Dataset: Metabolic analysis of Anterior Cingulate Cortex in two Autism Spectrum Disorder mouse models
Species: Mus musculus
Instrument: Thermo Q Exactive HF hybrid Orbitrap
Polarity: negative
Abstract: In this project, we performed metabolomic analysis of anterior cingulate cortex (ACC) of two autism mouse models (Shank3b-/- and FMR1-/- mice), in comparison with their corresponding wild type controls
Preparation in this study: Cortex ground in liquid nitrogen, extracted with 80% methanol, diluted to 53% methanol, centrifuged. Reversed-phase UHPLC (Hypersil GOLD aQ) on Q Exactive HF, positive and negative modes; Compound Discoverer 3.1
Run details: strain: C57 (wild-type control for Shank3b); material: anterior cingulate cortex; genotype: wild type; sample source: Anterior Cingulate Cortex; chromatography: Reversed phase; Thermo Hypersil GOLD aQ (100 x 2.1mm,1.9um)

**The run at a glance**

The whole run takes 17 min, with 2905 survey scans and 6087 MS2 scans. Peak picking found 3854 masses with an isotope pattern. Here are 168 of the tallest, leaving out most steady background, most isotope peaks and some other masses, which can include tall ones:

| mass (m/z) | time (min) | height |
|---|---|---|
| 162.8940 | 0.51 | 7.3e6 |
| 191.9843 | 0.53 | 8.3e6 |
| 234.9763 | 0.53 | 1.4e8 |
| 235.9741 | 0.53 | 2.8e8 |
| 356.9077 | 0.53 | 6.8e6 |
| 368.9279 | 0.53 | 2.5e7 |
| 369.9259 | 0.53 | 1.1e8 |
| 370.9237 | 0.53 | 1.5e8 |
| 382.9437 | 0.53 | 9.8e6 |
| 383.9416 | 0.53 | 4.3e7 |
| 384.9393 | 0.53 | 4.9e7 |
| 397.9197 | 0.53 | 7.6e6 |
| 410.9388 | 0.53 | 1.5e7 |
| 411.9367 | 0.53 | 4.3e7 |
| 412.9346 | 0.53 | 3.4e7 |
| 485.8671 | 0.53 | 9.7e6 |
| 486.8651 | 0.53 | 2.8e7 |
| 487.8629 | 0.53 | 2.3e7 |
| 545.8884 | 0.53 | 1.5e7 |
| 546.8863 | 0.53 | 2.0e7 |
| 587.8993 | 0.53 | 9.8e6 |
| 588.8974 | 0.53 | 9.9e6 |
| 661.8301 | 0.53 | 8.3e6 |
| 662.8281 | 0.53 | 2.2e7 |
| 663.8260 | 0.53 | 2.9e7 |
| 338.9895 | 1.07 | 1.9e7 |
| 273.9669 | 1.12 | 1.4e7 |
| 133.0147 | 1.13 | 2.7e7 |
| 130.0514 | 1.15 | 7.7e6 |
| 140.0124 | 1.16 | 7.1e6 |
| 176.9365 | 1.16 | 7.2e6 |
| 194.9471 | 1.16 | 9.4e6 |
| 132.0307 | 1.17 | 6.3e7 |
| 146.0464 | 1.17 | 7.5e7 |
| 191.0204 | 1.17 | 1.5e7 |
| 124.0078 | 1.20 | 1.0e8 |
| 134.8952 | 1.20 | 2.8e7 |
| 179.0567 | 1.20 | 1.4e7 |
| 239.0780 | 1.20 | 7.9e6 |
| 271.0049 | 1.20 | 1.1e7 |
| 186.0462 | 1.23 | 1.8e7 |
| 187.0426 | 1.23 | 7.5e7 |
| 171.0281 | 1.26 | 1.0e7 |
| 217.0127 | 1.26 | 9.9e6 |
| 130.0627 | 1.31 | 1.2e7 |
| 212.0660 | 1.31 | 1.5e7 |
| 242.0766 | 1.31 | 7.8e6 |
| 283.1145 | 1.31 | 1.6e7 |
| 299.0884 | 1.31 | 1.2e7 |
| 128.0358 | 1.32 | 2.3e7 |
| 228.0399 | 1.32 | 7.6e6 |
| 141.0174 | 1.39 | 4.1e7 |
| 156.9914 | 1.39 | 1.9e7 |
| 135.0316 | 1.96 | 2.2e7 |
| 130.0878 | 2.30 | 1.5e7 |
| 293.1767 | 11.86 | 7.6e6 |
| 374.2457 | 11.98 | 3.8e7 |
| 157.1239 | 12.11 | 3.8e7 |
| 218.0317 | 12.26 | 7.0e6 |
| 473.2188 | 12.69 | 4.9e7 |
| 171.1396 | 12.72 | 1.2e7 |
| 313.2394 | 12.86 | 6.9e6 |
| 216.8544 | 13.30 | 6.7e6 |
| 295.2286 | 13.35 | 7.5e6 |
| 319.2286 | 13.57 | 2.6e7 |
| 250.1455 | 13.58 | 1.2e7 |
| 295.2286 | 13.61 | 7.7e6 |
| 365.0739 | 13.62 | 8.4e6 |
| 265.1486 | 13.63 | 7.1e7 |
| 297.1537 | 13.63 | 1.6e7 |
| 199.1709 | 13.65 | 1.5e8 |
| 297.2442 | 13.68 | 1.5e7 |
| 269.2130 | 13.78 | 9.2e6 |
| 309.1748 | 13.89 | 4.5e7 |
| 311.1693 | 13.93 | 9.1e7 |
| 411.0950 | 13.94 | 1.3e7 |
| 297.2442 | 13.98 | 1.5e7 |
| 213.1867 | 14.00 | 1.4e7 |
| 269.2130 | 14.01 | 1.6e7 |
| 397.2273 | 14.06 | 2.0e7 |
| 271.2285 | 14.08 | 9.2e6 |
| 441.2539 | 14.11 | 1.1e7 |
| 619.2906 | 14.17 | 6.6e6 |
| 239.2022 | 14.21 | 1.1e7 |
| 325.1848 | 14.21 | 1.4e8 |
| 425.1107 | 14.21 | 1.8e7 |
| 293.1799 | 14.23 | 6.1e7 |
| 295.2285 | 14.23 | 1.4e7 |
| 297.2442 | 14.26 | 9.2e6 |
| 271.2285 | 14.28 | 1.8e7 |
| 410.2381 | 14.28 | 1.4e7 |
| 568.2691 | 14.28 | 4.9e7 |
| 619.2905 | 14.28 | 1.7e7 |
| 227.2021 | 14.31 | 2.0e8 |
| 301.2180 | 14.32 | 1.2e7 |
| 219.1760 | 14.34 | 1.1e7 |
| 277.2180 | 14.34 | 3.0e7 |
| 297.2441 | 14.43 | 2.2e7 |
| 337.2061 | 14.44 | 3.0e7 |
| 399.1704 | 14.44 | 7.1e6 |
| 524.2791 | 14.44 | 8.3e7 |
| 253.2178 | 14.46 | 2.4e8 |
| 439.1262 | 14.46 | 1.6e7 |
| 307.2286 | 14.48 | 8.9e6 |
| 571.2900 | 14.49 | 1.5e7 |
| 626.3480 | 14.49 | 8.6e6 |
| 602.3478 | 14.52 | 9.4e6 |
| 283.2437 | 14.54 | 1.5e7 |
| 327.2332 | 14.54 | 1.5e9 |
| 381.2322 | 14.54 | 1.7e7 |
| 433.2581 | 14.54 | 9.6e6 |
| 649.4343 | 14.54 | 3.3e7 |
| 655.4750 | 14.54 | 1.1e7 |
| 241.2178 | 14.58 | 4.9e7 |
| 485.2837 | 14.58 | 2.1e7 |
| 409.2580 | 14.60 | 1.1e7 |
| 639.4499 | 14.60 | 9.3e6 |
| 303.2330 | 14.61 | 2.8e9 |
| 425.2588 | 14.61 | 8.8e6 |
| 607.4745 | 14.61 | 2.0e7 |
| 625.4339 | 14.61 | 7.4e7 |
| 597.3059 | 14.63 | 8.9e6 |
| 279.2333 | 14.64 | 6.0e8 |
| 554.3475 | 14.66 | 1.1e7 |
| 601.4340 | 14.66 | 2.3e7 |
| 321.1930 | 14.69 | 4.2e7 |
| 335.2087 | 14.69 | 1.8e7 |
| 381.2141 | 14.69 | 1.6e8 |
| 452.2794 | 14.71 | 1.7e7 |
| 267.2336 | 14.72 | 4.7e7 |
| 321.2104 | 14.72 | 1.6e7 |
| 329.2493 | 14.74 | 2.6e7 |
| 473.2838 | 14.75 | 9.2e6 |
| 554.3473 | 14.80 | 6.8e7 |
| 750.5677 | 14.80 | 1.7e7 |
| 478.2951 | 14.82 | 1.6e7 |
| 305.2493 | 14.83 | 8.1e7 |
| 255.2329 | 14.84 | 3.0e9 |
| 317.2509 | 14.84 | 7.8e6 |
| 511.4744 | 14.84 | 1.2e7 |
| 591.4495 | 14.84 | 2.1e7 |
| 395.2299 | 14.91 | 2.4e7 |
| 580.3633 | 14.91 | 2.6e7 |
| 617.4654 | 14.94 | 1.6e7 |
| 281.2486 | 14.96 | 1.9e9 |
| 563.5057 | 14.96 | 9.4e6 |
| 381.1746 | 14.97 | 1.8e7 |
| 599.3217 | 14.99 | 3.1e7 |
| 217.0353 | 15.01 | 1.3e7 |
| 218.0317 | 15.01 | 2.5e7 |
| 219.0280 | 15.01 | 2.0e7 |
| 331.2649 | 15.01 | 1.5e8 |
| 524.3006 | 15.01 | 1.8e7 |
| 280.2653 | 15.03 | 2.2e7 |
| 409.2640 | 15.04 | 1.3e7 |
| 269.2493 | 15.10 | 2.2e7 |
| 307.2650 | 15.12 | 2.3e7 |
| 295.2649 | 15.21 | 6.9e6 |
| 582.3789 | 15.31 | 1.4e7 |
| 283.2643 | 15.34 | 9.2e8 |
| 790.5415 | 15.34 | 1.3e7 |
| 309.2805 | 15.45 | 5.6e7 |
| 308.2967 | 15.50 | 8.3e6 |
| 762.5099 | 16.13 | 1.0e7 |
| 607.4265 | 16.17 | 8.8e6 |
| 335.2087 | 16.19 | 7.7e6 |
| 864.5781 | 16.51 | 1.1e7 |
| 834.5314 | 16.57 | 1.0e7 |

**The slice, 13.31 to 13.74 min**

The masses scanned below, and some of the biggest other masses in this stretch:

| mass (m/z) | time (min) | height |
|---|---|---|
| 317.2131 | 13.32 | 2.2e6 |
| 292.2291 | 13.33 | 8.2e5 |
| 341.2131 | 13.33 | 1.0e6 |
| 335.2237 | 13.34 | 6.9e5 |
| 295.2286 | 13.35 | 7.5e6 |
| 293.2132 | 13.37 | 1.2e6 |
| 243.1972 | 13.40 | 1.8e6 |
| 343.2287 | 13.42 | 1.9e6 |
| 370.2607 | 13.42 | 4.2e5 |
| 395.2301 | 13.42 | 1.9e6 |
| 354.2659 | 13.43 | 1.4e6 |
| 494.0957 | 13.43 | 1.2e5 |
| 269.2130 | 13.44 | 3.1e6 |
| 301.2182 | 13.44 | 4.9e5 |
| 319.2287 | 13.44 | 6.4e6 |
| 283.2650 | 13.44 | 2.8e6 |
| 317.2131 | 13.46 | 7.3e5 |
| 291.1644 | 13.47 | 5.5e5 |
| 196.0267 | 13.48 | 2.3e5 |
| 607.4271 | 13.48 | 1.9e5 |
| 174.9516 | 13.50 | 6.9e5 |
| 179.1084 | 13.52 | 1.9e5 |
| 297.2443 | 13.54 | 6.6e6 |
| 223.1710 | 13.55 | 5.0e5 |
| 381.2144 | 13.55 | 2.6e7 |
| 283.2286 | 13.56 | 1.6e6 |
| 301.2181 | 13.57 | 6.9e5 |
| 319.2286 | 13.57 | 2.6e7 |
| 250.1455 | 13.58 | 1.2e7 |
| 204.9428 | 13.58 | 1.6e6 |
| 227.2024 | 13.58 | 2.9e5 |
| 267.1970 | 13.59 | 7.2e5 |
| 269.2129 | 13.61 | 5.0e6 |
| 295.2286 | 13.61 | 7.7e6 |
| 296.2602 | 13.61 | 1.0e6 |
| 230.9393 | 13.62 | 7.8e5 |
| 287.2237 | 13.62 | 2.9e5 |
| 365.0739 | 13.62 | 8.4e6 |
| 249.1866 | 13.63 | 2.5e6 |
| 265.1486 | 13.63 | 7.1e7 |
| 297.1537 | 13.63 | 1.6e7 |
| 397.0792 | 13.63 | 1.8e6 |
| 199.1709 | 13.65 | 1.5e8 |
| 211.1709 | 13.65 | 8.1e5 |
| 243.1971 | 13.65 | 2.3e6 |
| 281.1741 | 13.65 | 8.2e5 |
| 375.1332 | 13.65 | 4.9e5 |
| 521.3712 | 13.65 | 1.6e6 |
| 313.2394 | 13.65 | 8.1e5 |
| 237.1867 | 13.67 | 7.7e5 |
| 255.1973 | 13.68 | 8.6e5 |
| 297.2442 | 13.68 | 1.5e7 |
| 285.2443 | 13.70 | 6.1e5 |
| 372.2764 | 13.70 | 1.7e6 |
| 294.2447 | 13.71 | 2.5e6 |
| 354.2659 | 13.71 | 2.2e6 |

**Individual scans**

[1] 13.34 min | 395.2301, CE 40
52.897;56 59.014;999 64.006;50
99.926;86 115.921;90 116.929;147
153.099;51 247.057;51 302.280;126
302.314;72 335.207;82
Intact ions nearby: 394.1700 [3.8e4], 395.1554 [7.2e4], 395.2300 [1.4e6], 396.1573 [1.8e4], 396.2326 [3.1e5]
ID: Ranked ion formulas (unconfirmed): C18H35O9-, score 0.10.

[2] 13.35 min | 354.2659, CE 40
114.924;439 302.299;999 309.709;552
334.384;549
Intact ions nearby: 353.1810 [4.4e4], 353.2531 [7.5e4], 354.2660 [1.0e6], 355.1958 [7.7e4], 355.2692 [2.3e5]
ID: Tentative composition C20H36NO4-. Some main peaks are unassigned, so the spectrum may be mixed.

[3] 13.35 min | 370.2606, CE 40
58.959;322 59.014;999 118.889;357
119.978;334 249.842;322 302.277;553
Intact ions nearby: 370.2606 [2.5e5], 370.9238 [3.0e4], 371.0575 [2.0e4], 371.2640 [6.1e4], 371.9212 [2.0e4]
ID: Tentative composition C20H36NO5-. A better scan would help confirm this. Some main peaks are unassigned, so the spectrum may be mixed.

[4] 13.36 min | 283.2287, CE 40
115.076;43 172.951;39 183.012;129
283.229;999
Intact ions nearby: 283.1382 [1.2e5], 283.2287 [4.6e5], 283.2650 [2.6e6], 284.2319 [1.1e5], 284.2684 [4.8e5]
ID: Tentative composition C17H31O3-. The spectrum may be mixed.

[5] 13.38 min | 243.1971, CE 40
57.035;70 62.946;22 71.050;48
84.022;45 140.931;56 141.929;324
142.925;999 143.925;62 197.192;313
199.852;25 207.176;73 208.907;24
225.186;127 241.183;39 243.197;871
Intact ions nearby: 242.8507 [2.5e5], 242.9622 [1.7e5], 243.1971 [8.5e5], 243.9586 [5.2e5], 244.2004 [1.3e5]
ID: Ion formula C14H27O3-; adduct and structure open.

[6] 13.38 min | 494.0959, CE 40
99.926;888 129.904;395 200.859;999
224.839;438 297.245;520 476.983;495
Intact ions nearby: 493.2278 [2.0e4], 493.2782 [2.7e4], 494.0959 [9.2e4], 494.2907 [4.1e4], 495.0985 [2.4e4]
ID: Likely inorganic or metal-containing ion.

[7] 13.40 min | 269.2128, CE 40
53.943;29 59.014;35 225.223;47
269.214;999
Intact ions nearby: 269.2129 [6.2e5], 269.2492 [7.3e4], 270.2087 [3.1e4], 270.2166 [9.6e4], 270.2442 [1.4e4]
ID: Ion formula C16H29O3-; adduct and structure open.
Peaks: 59.014 C2H3O2-; 225.223 C15H29O- (loss of CO2); 269.214 C16H29O3- (precursor)

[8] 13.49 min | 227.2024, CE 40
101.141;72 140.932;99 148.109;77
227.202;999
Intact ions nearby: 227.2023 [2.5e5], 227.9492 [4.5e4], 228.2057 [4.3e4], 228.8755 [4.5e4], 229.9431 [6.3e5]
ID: Tentative composition C14H27O2-.

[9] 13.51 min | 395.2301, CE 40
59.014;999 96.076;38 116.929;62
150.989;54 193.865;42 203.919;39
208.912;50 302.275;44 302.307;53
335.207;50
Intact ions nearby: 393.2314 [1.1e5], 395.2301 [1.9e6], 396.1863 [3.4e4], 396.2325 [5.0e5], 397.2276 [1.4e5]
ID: Ranked ion formulas (unconfirmed): C18H35O9-, score 0.72.

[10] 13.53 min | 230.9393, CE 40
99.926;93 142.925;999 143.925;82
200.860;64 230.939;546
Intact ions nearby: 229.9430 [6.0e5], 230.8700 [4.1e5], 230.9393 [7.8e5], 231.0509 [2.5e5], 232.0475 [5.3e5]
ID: Likely inorganic or metal-containing ion.

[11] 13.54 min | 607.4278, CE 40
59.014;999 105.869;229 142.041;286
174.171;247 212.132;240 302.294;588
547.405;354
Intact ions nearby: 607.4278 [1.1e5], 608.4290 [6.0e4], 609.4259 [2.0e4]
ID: Losses from the precursor: C2H4O2 to 547.405.

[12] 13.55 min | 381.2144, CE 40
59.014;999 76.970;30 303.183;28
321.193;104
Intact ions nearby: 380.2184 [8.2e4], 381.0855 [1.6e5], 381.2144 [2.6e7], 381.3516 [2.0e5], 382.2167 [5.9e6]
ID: Losses from the precursor: C2H4O2 to 321.193. Ranked ion formulas (unconfirmed): C17H33O9-, score 0.78. Assuming C17H33O9-: assigned product ions: 321.193 C15H29O7-, 59.014 C2H3O2-.

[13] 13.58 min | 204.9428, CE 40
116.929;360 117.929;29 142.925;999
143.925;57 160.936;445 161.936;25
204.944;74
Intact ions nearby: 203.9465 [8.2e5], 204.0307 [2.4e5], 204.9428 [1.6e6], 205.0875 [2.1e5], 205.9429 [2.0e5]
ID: Likely inorganic or metal-containing ion.

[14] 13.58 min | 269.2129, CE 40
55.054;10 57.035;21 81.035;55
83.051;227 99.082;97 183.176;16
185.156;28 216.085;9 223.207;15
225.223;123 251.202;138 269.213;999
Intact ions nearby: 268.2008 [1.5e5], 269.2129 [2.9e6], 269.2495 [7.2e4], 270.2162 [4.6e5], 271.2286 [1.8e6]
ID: Ion formula C16H29O3-; adduct and structure open.
Peaks: 57.035 C3H5O-; 81.035 C5H5O- (loss of C11H24O2); 83.051 C5H7O- (loss of C11H22O2); 99.082 C6H11O- (loss of C10H18O2); 183.176 C12H23O- (loss of C4H6O2); 185.156 C11H21O2- (loss of C5H8O); 223.207 C15H27O- (loss of CH2O2); 225.223 C15H29O- (loss of CO2); 251.202 C16H27O2- (loss of H2O); 269.213 C16H29O3- (precursor)

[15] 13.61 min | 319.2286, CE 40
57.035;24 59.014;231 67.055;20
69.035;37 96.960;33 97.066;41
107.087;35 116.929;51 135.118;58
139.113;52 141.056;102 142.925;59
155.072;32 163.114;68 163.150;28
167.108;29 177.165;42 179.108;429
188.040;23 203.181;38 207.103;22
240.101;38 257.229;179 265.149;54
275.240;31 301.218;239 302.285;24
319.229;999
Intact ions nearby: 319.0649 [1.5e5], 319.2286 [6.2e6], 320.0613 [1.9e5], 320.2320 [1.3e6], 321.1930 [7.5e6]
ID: [M-H]- of C20H32O3. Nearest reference: FA 20:4;O; the fit is partial.
Peaks: 57.035 C3H5O-; 59.014 C2H3O2-; 67.055 C5H7-; 69.035 C4H5O-; 107.087 C8H11-; 135.118 C10H15- (loss of C10H16O3); 139.113 C9H15O- (loss of C11H16O2); 163.114 C11H15O- (loss of C9H16O2); 163.150 C12H19- (loss of C8H12O3); 177.165 C13H21- (loss of C7H10O3); 179.108 C11H15O2- (loss of C9H16O); 203.181 C15H23- (loss of C5H8O3); 207.103 C12H15O3- (loss of C8H16); 257.229 C19H29- (loss of CH2O3); 301.218 C20H29O2- (loss of H2O); 319.229 C20H31O3- (precursor)

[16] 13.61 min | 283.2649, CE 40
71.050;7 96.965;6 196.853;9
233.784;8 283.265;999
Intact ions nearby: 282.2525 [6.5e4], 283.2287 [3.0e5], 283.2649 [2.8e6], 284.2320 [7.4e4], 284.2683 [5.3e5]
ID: Ion formula C18H35O2-; adduct and structure open. A better scan would help confirm this.

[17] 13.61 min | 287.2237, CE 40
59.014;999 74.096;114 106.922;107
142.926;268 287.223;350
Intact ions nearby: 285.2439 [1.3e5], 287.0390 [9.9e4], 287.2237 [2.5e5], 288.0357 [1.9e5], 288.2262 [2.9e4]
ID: Ion formula C16H31O4-; adduct and structure open.
Peaks: 59.014 C2H3O2-; 287.223 C16H31O4- (precursor)

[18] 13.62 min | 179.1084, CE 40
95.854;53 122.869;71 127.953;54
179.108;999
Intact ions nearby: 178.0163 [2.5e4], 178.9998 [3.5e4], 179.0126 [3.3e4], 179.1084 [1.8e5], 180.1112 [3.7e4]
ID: Tentative composition C11H15O2-. A better scan would help confirm this.

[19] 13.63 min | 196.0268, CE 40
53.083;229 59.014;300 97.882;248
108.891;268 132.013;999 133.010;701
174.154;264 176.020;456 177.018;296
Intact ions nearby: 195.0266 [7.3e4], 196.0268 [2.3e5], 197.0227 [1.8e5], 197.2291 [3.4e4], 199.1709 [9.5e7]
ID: Losses from the precursor: HF to 176.020.

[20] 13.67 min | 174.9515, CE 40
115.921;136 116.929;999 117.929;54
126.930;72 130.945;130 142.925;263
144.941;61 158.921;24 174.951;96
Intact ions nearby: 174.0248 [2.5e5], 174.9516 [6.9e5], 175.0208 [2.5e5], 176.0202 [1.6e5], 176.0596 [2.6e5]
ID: Likely inorganic or metal-containing ion.

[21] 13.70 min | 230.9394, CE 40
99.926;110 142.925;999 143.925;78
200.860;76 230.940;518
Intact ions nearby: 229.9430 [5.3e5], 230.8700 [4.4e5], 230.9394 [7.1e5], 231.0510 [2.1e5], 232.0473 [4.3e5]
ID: Likely inorganic or metal-containing ion.

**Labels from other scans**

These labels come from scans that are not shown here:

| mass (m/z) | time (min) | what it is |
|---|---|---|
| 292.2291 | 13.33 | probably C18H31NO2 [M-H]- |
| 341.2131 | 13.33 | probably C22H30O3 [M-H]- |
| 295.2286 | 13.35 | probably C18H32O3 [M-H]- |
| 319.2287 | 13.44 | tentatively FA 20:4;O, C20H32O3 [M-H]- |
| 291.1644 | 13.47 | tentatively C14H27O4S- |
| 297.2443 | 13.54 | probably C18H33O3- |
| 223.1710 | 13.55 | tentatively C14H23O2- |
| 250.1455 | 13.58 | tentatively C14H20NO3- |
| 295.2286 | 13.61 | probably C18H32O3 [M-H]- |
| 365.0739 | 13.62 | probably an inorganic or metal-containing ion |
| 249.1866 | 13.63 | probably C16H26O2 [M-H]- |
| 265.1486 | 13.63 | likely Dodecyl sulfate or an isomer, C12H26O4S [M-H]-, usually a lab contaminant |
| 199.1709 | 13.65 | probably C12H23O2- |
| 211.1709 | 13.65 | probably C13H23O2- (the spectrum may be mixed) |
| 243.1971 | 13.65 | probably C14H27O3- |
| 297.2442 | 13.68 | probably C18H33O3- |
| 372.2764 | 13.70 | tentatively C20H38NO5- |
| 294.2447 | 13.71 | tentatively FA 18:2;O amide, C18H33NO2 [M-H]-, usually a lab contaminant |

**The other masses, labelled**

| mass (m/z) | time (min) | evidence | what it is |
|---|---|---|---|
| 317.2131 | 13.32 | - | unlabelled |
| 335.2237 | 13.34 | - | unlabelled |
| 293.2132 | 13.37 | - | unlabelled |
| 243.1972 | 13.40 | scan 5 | probably C14H27O3- |
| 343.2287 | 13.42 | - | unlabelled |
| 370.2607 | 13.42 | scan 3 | tentatively C20H36NO5- (the spectrum may be mixed) |
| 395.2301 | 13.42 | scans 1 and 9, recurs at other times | unlabelled (perhaps background, or a peak's tail) |
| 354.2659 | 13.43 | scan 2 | tentatively C20H36NO4- (the spectrum may be mixed) |
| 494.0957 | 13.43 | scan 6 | probably an inorganic or metal-containing ion |
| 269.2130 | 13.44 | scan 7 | C16H29O3- |
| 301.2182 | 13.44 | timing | probably [M-H-H2O]- of the molecule that gives 319.2287 (tentatively FA 20:4;O) |
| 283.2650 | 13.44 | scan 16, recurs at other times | probably C18H35O2- (perhaps background, or a peak's tail) |
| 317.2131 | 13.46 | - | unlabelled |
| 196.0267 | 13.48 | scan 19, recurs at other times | unlabelled (perhaps background, or a peak's tail) |
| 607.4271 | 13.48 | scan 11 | unlabelled |
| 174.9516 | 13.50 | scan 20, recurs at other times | probably an inorganic or metal-containing ion (perhaps background, or a peak's tail) |
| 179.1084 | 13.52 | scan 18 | tentatively C11H15O2- |
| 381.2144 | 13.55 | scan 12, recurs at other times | unlabelled (perhaps background, or a peak's tail) |
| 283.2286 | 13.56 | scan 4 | tentatively C17H31O3- (the spectrum may be mixed) |
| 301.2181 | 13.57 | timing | probably [M-H-H2O]- of the molecule that gives 319.2286 (tentatively FA 20:4;O or an isomer) |
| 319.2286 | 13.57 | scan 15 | tentatively FA 20:4;O or an isomer, C20H32O3 [M-H]- |
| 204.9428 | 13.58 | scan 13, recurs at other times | probably an inorganic or metal-containing ion (perhaps background, or a peak's tail) |
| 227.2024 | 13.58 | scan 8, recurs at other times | tentatively C14H27O2- (perhaps background, or a peak's tail) |
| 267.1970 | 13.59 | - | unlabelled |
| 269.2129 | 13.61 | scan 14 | C16H29O3- |
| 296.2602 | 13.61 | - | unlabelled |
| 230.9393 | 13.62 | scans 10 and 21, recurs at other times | probably an inorganic or metal-containing ion (perhaps background, or a peak's tail) |
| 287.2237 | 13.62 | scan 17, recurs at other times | C16H31O4- (perhaps background, or a peak's tail) |
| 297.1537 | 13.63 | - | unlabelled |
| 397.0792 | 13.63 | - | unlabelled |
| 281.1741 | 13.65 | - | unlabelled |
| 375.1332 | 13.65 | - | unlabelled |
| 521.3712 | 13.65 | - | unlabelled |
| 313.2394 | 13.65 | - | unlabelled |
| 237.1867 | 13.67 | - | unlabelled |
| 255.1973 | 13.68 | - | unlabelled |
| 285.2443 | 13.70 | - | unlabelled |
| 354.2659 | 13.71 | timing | probably [M+CH3COO]- of the molecule that gives 294.2447 (tentatively FA 18:2;O amide), usually a lab contaminant |

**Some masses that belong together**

- At 13.44 min, 2 masses probably come from one molecule, tentatively FA 20:4;O (C20H32O3): 319.2287 [M-H]- and 301.2182 [M-H-H2O]-.
- At 13.57 min, 2 masses probably come from one molecule, tentatively FA 20:4;O or an isomer (C20H32O3): 319.2286 [M-H]- and 301.2181 [M-H-H2O]-.
- At 13.71 min, 2 masses probably come from one molecule, tentatively FA 18:2;O amide (C18H33NO2), usually a lab contaminant: 294.2447 [M-H]- and 354.2659 [M+CH3COO]-.